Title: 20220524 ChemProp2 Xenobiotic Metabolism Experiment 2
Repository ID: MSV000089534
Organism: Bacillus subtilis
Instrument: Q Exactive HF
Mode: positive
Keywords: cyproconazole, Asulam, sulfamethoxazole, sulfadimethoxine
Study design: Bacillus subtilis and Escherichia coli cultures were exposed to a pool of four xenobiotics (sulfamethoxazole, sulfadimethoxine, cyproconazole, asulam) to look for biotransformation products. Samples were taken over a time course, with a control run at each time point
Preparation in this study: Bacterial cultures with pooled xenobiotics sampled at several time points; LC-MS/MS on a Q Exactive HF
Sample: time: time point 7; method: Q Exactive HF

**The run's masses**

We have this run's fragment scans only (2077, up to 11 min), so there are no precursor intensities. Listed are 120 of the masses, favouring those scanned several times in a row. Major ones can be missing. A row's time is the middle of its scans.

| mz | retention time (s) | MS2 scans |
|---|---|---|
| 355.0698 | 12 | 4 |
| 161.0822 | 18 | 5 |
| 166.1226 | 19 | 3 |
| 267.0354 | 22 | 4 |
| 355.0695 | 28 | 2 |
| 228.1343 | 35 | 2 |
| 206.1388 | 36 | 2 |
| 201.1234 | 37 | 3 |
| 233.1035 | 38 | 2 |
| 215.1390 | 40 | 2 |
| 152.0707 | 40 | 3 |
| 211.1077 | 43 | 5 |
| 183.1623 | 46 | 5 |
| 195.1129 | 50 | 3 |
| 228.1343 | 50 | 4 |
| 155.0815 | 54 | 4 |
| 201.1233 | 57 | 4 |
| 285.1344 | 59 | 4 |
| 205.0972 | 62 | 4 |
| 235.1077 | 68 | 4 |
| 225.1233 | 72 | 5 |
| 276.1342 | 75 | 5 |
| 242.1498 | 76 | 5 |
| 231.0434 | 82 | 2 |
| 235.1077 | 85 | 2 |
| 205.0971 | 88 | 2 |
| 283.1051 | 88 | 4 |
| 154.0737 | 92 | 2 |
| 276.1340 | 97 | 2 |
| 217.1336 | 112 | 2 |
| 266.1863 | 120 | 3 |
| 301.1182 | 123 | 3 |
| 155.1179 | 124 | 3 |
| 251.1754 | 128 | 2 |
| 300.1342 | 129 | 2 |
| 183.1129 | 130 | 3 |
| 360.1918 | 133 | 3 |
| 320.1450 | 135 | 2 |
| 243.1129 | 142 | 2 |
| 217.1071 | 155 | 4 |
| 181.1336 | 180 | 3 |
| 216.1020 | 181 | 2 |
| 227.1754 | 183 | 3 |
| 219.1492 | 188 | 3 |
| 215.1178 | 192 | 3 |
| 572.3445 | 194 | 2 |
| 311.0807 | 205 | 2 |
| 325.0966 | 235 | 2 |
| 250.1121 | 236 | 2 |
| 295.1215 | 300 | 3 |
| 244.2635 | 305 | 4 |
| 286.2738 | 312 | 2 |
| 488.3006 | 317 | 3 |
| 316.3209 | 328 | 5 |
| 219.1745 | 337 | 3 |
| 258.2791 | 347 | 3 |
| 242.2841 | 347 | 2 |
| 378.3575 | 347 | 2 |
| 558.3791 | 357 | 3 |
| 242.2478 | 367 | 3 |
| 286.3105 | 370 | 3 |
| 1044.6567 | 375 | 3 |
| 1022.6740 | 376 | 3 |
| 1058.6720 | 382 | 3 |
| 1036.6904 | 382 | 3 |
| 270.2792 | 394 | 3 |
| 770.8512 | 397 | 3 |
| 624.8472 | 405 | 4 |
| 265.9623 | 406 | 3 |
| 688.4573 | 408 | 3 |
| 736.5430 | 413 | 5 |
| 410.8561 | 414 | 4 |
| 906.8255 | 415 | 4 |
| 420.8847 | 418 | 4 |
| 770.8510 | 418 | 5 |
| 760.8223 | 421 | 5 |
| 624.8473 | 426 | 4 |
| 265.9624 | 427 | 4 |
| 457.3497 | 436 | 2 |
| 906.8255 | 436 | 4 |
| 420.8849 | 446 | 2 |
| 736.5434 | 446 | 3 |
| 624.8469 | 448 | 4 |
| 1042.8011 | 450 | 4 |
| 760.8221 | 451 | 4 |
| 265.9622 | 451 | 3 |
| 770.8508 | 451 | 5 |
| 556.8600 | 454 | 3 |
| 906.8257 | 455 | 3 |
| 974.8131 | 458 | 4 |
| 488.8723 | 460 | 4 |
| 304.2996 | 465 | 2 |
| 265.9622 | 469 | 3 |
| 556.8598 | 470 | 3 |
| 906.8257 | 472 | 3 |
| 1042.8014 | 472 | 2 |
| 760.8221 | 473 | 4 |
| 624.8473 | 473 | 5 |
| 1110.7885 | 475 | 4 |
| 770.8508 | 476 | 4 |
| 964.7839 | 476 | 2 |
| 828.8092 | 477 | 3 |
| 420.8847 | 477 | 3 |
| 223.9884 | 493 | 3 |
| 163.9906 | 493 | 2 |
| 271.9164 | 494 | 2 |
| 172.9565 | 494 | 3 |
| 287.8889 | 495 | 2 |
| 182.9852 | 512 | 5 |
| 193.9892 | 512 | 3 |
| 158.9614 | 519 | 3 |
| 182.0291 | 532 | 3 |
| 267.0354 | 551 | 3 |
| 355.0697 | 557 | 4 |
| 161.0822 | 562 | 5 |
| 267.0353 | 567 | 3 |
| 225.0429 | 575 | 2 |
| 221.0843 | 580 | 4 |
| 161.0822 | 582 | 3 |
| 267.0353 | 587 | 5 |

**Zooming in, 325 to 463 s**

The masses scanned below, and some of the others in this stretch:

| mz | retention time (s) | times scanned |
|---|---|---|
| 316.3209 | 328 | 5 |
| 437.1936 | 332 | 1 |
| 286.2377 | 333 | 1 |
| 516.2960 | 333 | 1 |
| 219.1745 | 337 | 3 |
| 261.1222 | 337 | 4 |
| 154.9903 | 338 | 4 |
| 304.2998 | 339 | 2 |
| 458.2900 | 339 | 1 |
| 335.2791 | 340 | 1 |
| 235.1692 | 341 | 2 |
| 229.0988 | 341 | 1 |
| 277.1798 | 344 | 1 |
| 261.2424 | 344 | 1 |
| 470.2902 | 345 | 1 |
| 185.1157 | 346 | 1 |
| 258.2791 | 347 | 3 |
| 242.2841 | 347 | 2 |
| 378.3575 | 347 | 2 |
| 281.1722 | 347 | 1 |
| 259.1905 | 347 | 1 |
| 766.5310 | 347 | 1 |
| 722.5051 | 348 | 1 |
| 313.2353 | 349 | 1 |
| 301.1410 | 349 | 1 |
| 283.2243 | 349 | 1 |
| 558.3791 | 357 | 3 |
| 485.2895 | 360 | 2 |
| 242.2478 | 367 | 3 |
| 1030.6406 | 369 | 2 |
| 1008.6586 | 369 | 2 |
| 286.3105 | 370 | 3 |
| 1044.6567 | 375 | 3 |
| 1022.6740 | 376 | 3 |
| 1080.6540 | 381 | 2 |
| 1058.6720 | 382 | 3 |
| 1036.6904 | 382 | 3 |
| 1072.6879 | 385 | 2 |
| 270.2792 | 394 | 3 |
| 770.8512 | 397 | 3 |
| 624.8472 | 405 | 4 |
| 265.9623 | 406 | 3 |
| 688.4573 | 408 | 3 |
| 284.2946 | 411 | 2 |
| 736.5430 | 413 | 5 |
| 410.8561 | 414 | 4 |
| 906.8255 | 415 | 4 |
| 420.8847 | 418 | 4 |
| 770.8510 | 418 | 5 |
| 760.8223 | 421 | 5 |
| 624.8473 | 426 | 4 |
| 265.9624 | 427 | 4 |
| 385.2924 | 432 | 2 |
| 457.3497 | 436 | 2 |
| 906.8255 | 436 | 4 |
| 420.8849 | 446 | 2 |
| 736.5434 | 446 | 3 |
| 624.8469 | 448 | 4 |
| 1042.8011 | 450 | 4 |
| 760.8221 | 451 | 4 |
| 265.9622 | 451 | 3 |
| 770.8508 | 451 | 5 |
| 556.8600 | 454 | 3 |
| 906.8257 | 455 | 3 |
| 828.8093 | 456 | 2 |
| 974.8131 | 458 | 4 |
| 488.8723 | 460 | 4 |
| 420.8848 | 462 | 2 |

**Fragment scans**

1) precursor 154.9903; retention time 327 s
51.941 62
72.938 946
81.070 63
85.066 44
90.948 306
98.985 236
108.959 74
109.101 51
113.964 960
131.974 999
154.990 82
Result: Likely inorganic or metal-containing ion.

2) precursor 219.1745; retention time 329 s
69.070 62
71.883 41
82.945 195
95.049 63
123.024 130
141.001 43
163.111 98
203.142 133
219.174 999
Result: Likely formula C15H22O ([M+H]+, ion C15H23O+).

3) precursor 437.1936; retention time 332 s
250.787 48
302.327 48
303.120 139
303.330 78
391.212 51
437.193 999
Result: Best ion formula, uncertain: C24H30NaO6+.

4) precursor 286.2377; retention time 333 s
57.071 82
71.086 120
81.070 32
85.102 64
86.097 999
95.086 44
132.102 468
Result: [M+H]+ of C16H31NO3; a weak lead is 2-(decanoylamino)hexanoic acid, CCCCCCCCCC(=O)NC(CCCC)C(=O)O or something close to it. Class: Carboxylic acids and derivatives.
Annotated peaks:
- 57.071: C4H9+
- 71.086: C5H11+
- 85.102: C6H13+
- 86.097: C5H12N+
- 95.086: C7H11+
- 132.102: C6H14NO2+

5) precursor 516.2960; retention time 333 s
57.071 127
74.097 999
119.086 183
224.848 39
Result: Fragments with one fitting formula: 119.086 C9H11+, 74.097 C4H12N+. Candidate ion formulas, none certain: C29H42NO7+ 0.49. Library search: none.

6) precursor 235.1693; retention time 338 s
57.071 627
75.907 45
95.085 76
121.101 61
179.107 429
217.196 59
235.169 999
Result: Likely 3,5-Ditert-butyl-4-hydroxybenzaldehyde, CC(C)(C)c1cc(C=O)cc(C(C)(C)C)c1O (C15H22O2, [M+H]+).
Possible structures for C15H22O2 [M+H]+ (probability):
- 3,5-Ditert-butyl-4-hydroxybenzaldehyde, CC(C)(C)c1cc(C=O)cc(C(C)(C)C)c1O, p=86%
- 3,5-Di-tert-butylsalicylaldehyde, CC(C)(C)c1cc(C=O)c(O)c(C(C)(C)C)c1, p=6%
- something else, p=8%
Annotated peaks:
- 57.071: C4H9+ (piece *C(C)(C)C)
- 95.085: C7H11+
- 121.101: C9H13+
- 179.107: C11H15O2+ (piece *c1cc(C=O)cc(C(C)(C)C)c1O)
- 235.169: C15H23O2+ (precursor)

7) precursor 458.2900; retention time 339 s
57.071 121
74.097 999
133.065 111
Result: Candidate ion formulas, none certain: C27H40NO5+ 0.69. If C27H40NO5+: fragment formulas: 133.065 C9H9O+, 74.097 C4H12N+, 57.071 C4H9+. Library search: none.

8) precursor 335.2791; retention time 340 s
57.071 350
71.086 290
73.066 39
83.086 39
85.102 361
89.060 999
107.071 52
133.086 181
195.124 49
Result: [M+H]+ of C18H38O5; a weak lead is 2-[2-[2-(2-decoxyethoxy)ethoxy]ethoxy]ethanol, CCCCCCCCCCOCCOCCOCCOCCO or something close to it. Class: Organooxygen compounds.
Annotated peaks:
- 57.071: C4H9+
- 71.086: C5H11+
- 85.102: C6H13+
- 107.071: C4H11O3+
- 195.124: C8H19O5+

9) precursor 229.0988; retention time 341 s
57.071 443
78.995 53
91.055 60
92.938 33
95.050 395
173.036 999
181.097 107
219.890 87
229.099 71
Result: Likely formula C11H17O3P ([M+H]+, ion C11H18O3P+). Class: Benzene and substituted derivatives.
Possible structures for C11H17O3P [M+H]+ (probability):
- (4-tert-butylphenoxy)-methylphosphinic acid, CC(C)(C)c1ccc(OP(C)(=O)O)cc1, p=10%
- [butoxy(methyl)phosphoryl]oxybenzene, CCCCOP(C)(=O)Oc1ccccc1, p=5%
- something else, p=85%
Annotated peaks:
- 57.071: C4H9+
- 91.055: C7H7+
- 173.036: C7H10O3P+ (C4H8 lost)
- 229.099: C11H18O3P+ (precursor)

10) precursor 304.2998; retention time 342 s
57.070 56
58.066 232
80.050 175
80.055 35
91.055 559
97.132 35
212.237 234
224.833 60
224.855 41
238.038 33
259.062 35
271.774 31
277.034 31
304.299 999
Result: [M]+ of C21H38N; a weak lead is Benzododecinium, CCCCCCCCCCCC[N+](C)(C)Cc1ccccc1 or something close to it.
Annotated peaks:
- 57.070: C4H9+
- 58.066: C3H8N+
- 80.050: C5H6N+
- 91.055: C7H7+
- 212.237: C14H30N+ (C7H8 lost)
- 304.299: C21H38N+ (precursor)

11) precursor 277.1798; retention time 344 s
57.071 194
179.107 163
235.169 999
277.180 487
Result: [M+H]+ of C17H24O3; a weak lead is (2,6-ditert-butyl-4-formylphenyl) acetate, CC(=O)Oc1c(C(C)(C)C)cc(C=O)cc1C(C)(C)C or something close to it.
Possible structures for C17H24O3 [M+H]+ (probability):
- (2,6-ditert-butyl-4-formylphenyl) acetate, CC(=O)Oc1c(C(C)(C)C)cc(C=O)cc1C(C)(C)C, p=31%
- (2,4-ditert-butyl-6-formylphenyl) acetate, CC(=O)Oc1c(C=O)cc(C(C)(C)C)cc1C(C)(C)C, p=5%
- (3,6-ditert-butyl-2-formylphenyl) acetate, CC(=O)Oc1c(C(C)(C)C)ccc(C(C)(C)C)c1C=O, p=3%
- CC(=O)OC=C1C=C(C(C)(C)C)C(=O)C(C(C)(C)C)=C1, p=3%
- something else, p=58%
Annotated peaks:
- 57.071: C4H9+
- 179.107: C11H15O2+ (C6H10O lost)
- 235.169: C15H23O2+ (C2H2O lost)
- 277.180: C17H25O3+ (precursor)

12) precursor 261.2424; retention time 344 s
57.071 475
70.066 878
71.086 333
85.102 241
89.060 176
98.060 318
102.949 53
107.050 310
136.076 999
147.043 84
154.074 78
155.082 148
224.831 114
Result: Fragments with one fitting formula: 89.060 C4H9O2+, 85.102 C6H13+, 71.086 C5H11+. Possible markers: 89.060 (polyethylene glycol unit). No formula scored well. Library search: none.

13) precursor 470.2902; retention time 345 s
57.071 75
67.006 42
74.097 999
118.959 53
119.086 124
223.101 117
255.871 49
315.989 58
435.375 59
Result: Fragments with one fitting formula: 119.086 C9H11+, 74.097 C4H12N+. No formula scored well. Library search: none.

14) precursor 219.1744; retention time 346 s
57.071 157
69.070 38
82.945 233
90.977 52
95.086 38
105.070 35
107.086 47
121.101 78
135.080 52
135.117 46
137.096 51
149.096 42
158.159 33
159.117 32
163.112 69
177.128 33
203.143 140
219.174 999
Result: Ion formula C15H23O+; adduct and structure open.
Annotated peaks:
- 57.071: C4H9+
- 69.070: C5H9+
- 95.086: C7H11+
- 105.070: C8H9+
- 107.086: C8H11+
- 121.101: C9H13+ (C6H10O lost)
- 135.080: C9H11O+ (C6H12 lost)
- 135.117: C10H15+ (C5H8O lost)
- 137.096: C9H13O+ (C6H10 lost)
- 149.096: C10H13O+ (C5H10 lost)
- 159.117: C12H15+ (C3H8O lost)
- 163.112: C11H15O+ (C4H8 lost)
- 177.128: C12H17O+ (C3H6 lost)
- 203.143: C14H19O+ (CH4 lost)
- 219.174: C15H23O+ (precursor)

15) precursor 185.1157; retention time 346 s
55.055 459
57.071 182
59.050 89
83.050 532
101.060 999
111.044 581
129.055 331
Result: Fragments with one fitting formula: 129.055 C6H9O3+, 111.044 C6H7O2+, 101.060 C5H9O2+. No formula scored well. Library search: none.

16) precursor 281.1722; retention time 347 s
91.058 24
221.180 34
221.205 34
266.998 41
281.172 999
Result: Likely siloxane background ion. This scan alone may not settle the call.

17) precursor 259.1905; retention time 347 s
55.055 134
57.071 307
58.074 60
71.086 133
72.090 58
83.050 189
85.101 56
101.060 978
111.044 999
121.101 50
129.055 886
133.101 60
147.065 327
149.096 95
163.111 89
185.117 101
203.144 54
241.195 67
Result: [M+H]+ of C14H26O4; probably Mono(2-ethylhexyl) adipate, CCCCC(CC)COC(=O)CCCCC(=O)O or a near isomer.
Possible structures for C14H26O4 [M+H]+ (probability):
- Mono(2-ethylhexyl) adipate, CCCCC(CC)COC(=O)CCCCC(=O)O, p=39%
- Diisobutyl adipate, CC(C)COC(=O)CCCCC(=O)OCC(C)C, p=4%
- something else, p=57%
Annotated peaks:
- 55.055: C4H7+
- 57.071: C4H9+
- 71.086: C5H11+
- 83.050: C5H7O+
- 85.101: C6H13+
- 101.060: C5H9O2+
- 111.044: C6H7O2+
- 121.101: C9H13+
- 129.055: C6H9O3+
- 133.101: C10H13+
- 147.065: C6H11O4+
- 163.111: C11H15O+
- 185.117: C10H17O3+ (C4H10O lost)

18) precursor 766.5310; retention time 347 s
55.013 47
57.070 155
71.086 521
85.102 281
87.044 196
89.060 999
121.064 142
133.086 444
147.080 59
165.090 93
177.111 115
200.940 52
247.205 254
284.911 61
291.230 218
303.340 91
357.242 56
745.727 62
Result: [M+NH4]+ of C39H72O13; a weak lead is CCCCCCCCCc1ccc(OCCOCCOCCOCCOCCOCCOCCOCCOCCOCCOCCOCCO)cc1 or something close to it. Class: Phenol ethers.
Possible structures for C39H72O13 [M+NH4]+ (probability):
- CCCCCCCCCc1ccc(OCCOCCOCCOCCOCCOCCOCCOCCOCCOCCOCCOCCO)cc1, p=34%
- CCCCCCC(C)(C)c1ccc(OCCOCCOCCOCCOCCOCCOCCOCCOCCOCCOCCOCCO)cc1, p=10%
- CCC(C)CCC(CC)c1ccc(OCCOCCOCCOCCOCCOCCOCCOCCOCCOCCOCCOCCO)cc1, p=6%
- CCCCC(CCCC)c1ccc(OCCOCCOCCOCCOCCOCCOCCOCCOCCOCCOCCOCCO)cc1, p=3%
- something else, p=47%
Annotated peaks:
- 57.070: C4H9+
- 71.086: C5H11+
- 85.102: C6H13+
- 87.044: C4H7O2+
- 89.060: C4H9O2+
- 121.064: C8H9O+
- 133.086: C6H13O3+
- 147.080: C10H11O+
- 247.205: C17H27O+
- 357.242: C23H33O3+

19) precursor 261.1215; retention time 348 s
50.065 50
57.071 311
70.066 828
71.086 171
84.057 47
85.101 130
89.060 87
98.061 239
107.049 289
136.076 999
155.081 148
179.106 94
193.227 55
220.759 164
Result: Fragments with one fitting formula: 136.076 C8H10NO+, 107.049 C7H7O+, 98.061 C5H8NO+, 89.060 C4H9O2+, 85.101 C6H13+, 71.086 C5H11+, 70.066 C4H8N+. Possible markers: 136.076 (tyrosine immonium), 70.066 (proline immonium). No formula scored well. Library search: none.

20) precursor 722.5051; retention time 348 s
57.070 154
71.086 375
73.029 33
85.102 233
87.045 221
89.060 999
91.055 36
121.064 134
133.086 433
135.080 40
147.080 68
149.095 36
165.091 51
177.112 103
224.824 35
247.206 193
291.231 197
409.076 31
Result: [M+NH4]+ of C37H68O12; a weak lead is CCCCCCCCCc1ccc(OCCOCCOCCOCCOCCOCCOCCOCCOCCOCCOCCO)cc1 or something close to it. Class: Phenol ethers.
Possible structures for C37H68O12 [M+NH4]+ (probability):
- CCCCCCCCCc1ccc(OCCOCCOCCOCCOCCOCCOCCOCCOCCOCCOCCO)cc1, p=37%
- CCCCCCC(C)(C)c1ccc(OCCOCCOCCOCCOCCOCCOCCOCCOCCOCCOCCO)cc1, p=11%
- CCC(C)CCC(CC)c1ccc(OCCOCCOCCOCCOCCOCCOCCOCCOCCOCCOCCO)cc1, p=6%
- something else, p=46%
Annotated peaks:
- 57.070: C4H9+
- 71.086: C5H11+
- 85.102: C6H13+
- 87.045: C4H7O2+
- 89.060: C4H9O2+
- 121.064: C8H9O+
- 133.086: C6H13O3+
- 135.080: C9H11O+
- 147.080: C10H11O+
- 165.091: C10H13O2+
- 177.112: C8H17O4+
- 247.206: C17H27O+

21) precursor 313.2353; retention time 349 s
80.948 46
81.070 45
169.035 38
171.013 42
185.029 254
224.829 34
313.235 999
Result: Ion formula C16H34NaO4+; adduct and structure open. Another ion of the same compound would help confirm this.

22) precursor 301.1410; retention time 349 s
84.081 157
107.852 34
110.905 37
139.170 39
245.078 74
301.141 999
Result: Best ion formula, uncertain: C14H17N6O2+.
Annotated peaks:
- 84.081: C5H10N+
- 245.078: C10H9N6O2+ (C4H8 lost)
- 301.141: C14H17N6O2+ (precursor)

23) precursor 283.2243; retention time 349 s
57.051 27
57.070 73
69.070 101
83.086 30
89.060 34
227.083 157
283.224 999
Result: Best ion formula, uncertain: C15H32NaO3+. This scan alone may not settle the call.
Annotated peaks:
- 57.070: C4H9+
- 69.070: C5H9+
- 83.086: C6H11+
- 283.224: C15H32NaO3+ (precursor)

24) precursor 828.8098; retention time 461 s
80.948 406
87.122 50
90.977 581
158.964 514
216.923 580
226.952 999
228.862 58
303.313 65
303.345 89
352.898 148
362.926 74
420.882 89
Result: Likely salt cluster ion: C11H11O22ClNa13+.

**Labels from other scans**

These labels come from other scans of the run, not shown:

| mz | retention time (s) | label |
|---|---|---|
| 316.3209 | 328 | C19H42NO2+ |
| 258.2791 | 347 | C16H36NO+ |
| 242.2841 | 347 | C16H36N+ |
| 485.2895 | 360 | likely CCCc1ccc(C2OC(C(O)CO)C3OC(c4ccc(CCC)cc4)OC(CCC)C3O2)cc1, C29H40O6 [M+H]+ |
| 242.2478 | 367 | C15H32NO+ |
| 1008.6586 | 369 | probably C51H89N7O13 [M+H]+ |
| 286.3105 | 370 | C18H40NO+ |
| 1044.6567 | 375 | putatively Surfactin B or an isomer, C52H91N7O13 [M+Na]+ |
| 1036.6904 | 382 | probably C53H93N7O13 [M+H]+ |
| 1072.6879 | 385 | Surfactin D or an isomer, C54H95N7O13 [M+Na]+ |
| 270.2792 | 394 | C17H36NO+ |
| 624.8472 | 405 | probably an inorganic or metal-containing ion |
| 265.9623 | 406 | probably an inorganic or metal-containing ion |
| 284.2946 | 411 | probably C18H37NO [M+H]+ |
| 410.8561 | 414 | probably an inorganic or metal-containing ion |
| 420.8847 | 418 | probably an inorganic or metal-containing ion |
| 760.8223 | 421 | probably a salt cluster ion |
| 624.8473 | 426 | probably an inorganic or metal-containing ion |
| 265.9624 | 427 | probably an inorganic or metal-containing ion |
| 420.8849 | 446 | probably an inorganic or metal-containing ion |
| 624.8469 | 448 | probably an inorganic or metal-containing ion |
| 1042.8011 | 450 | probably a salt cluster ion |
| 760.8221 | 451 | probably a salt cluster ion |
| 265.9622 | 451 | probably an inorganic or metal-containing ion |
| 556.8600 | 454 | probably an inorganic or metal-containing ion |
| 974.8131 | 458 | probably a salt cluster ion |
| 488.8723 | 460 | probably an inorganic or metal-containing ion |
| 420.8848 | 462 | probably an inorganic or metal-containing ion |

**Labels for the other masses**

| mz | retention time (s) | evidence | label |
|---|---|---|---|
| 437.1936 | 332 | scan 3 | tentatively C24H30NaO6+ |
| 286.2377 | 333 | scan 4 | tentatively 2-(decanoylamino)hexanoic acid or an isomer, C16H31NO3 [M+H]+ |
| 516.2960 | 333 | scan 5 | unassigned |
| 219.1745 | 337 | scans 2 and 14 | probably C15H22O [M+H]+ |
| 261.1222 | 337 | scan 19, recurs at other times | unassigned (perhaps background, or a peak's tail) |
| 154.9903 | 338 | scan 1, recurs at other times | probably an inorganic or metal-containing ion (perhaps background, or a peak's tail) |
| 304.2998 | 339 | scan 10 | tentatively Benzododecinium or an isomer, C21H38N [M]+, usually a lab contaminant |
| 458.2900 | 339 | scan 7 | unassigned |
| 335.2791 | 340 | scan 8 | tentatively 2-[2-[2-(2-decoxyethoxy)ethoxy]ethoxy]ethanol or an isomer, C18H38O5 [M+H]+, usually a lab contaminant |
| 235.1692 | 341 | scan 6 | likely 3,5-Ditert-butyl-4-hydroxybenzaldehyde, C15H22O2 [M+H]+, usually a lab contaminant |
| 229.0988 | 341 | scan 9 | probably C11H17O3P [M+H]+ |
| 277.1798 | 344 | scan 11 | tentatively (2,6-ditert-butyl-4-formylphenyl) acetate or an isomer, C17H24O3 [M+H]+, usually a lab contaminant |
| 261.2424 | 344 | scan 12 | unassigned |
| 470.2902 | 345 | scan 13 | unassigned |
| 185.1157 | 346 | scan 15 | unassigned |
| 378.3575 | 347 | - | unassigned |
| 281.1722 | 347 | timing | probably [M+Na]+ of the molecule that gives 259.1905 (likely Mono(2-ethylhexyl) adipate or an isomer), usually a lab contaminant |
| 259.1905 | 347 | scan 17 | likely Mono(2-ethylhexyl) adipate or an isomer, C14H26O4 [M+H]+, usually a lab contaminant |
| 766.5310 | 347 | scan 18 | tentatively CCCCCCCCCc1ccc(OCCOCCOCCOCCOCCOCCOCCOCCOCCOCCOCCOCCO)cc1 or an isomer, C39H72O13 [M+NH4]+, usually a lab contaminant |
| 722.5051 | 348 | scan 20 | tentatively CCCCCCCCCc1ccc(OCCOCCOCCOCCOCCOCCOCCOCCOCCOCCOCCO)cc1 or an isomer, C37H68O12 [M+NH4]+, usually a lab contaminant |
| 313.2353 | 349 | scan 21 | probably C16H34NaO4+ |
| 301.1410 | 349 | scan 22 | tentatively C14H17N6O2+ |
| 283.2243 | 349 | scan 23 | tentatively C15H32NaO3+ |
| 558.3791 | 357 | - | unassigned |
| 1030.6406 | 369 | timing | probably [M+Na]+ of the molecule that gives 1008.6586 (C51H89N7O13) |
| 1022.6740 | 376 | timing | probably [M+H]+ of the molecule that gives 1044.6567 (putatively Surfactin B or an isomer) |
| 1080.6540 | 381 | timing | probably [M+2Na-H]+ of the molecule that gives 1036.6904 (C53H93N7O13) |
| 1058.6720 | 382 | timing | probably [M+Na]+ of the molecule that gives 1036.6904 (C53H93N7O13) |
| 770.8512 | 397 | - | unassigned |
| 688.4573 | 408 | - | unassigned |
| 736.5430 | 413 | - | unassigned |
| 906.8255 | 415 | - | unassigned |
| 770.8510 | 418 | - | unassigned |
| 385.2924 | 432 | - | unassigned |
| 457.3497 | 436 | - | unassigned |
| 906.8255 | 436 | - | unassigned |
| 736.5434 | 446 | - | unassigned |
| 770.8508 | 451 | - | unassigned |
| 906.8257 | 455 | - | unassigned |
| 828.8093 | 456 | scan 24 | probably a salt cluster ion |

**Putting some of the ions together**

- At 347 s, 2 masses probably come from one molecule, likely Mono(2-ethylhexyl) adipate or an isomer (C14H26O4), usually a lab contaminant: 259.1905 [M+H]+ and 281.1722 [M+Na]+.
- At 369 s, 2 masses probably come from one molecule, C51H89N7O13: 1008.6586 [M+H]+ and 1030.6406 [M+Na]+.
- At 375 s, 2 masses probably come from one molecule, putatively Surfactin B or an isomer (C52H91N7O13): 1044.6567 [M+Na]+ and 1022.6740 [M+H]+.
- At 382 s, 3 masses probably come from one molecule, C53H93N7O13: 1036.6904 [M+H]+, 1058.6720 [M+Na]+ and 1080.6540 [M+2Na-H]+.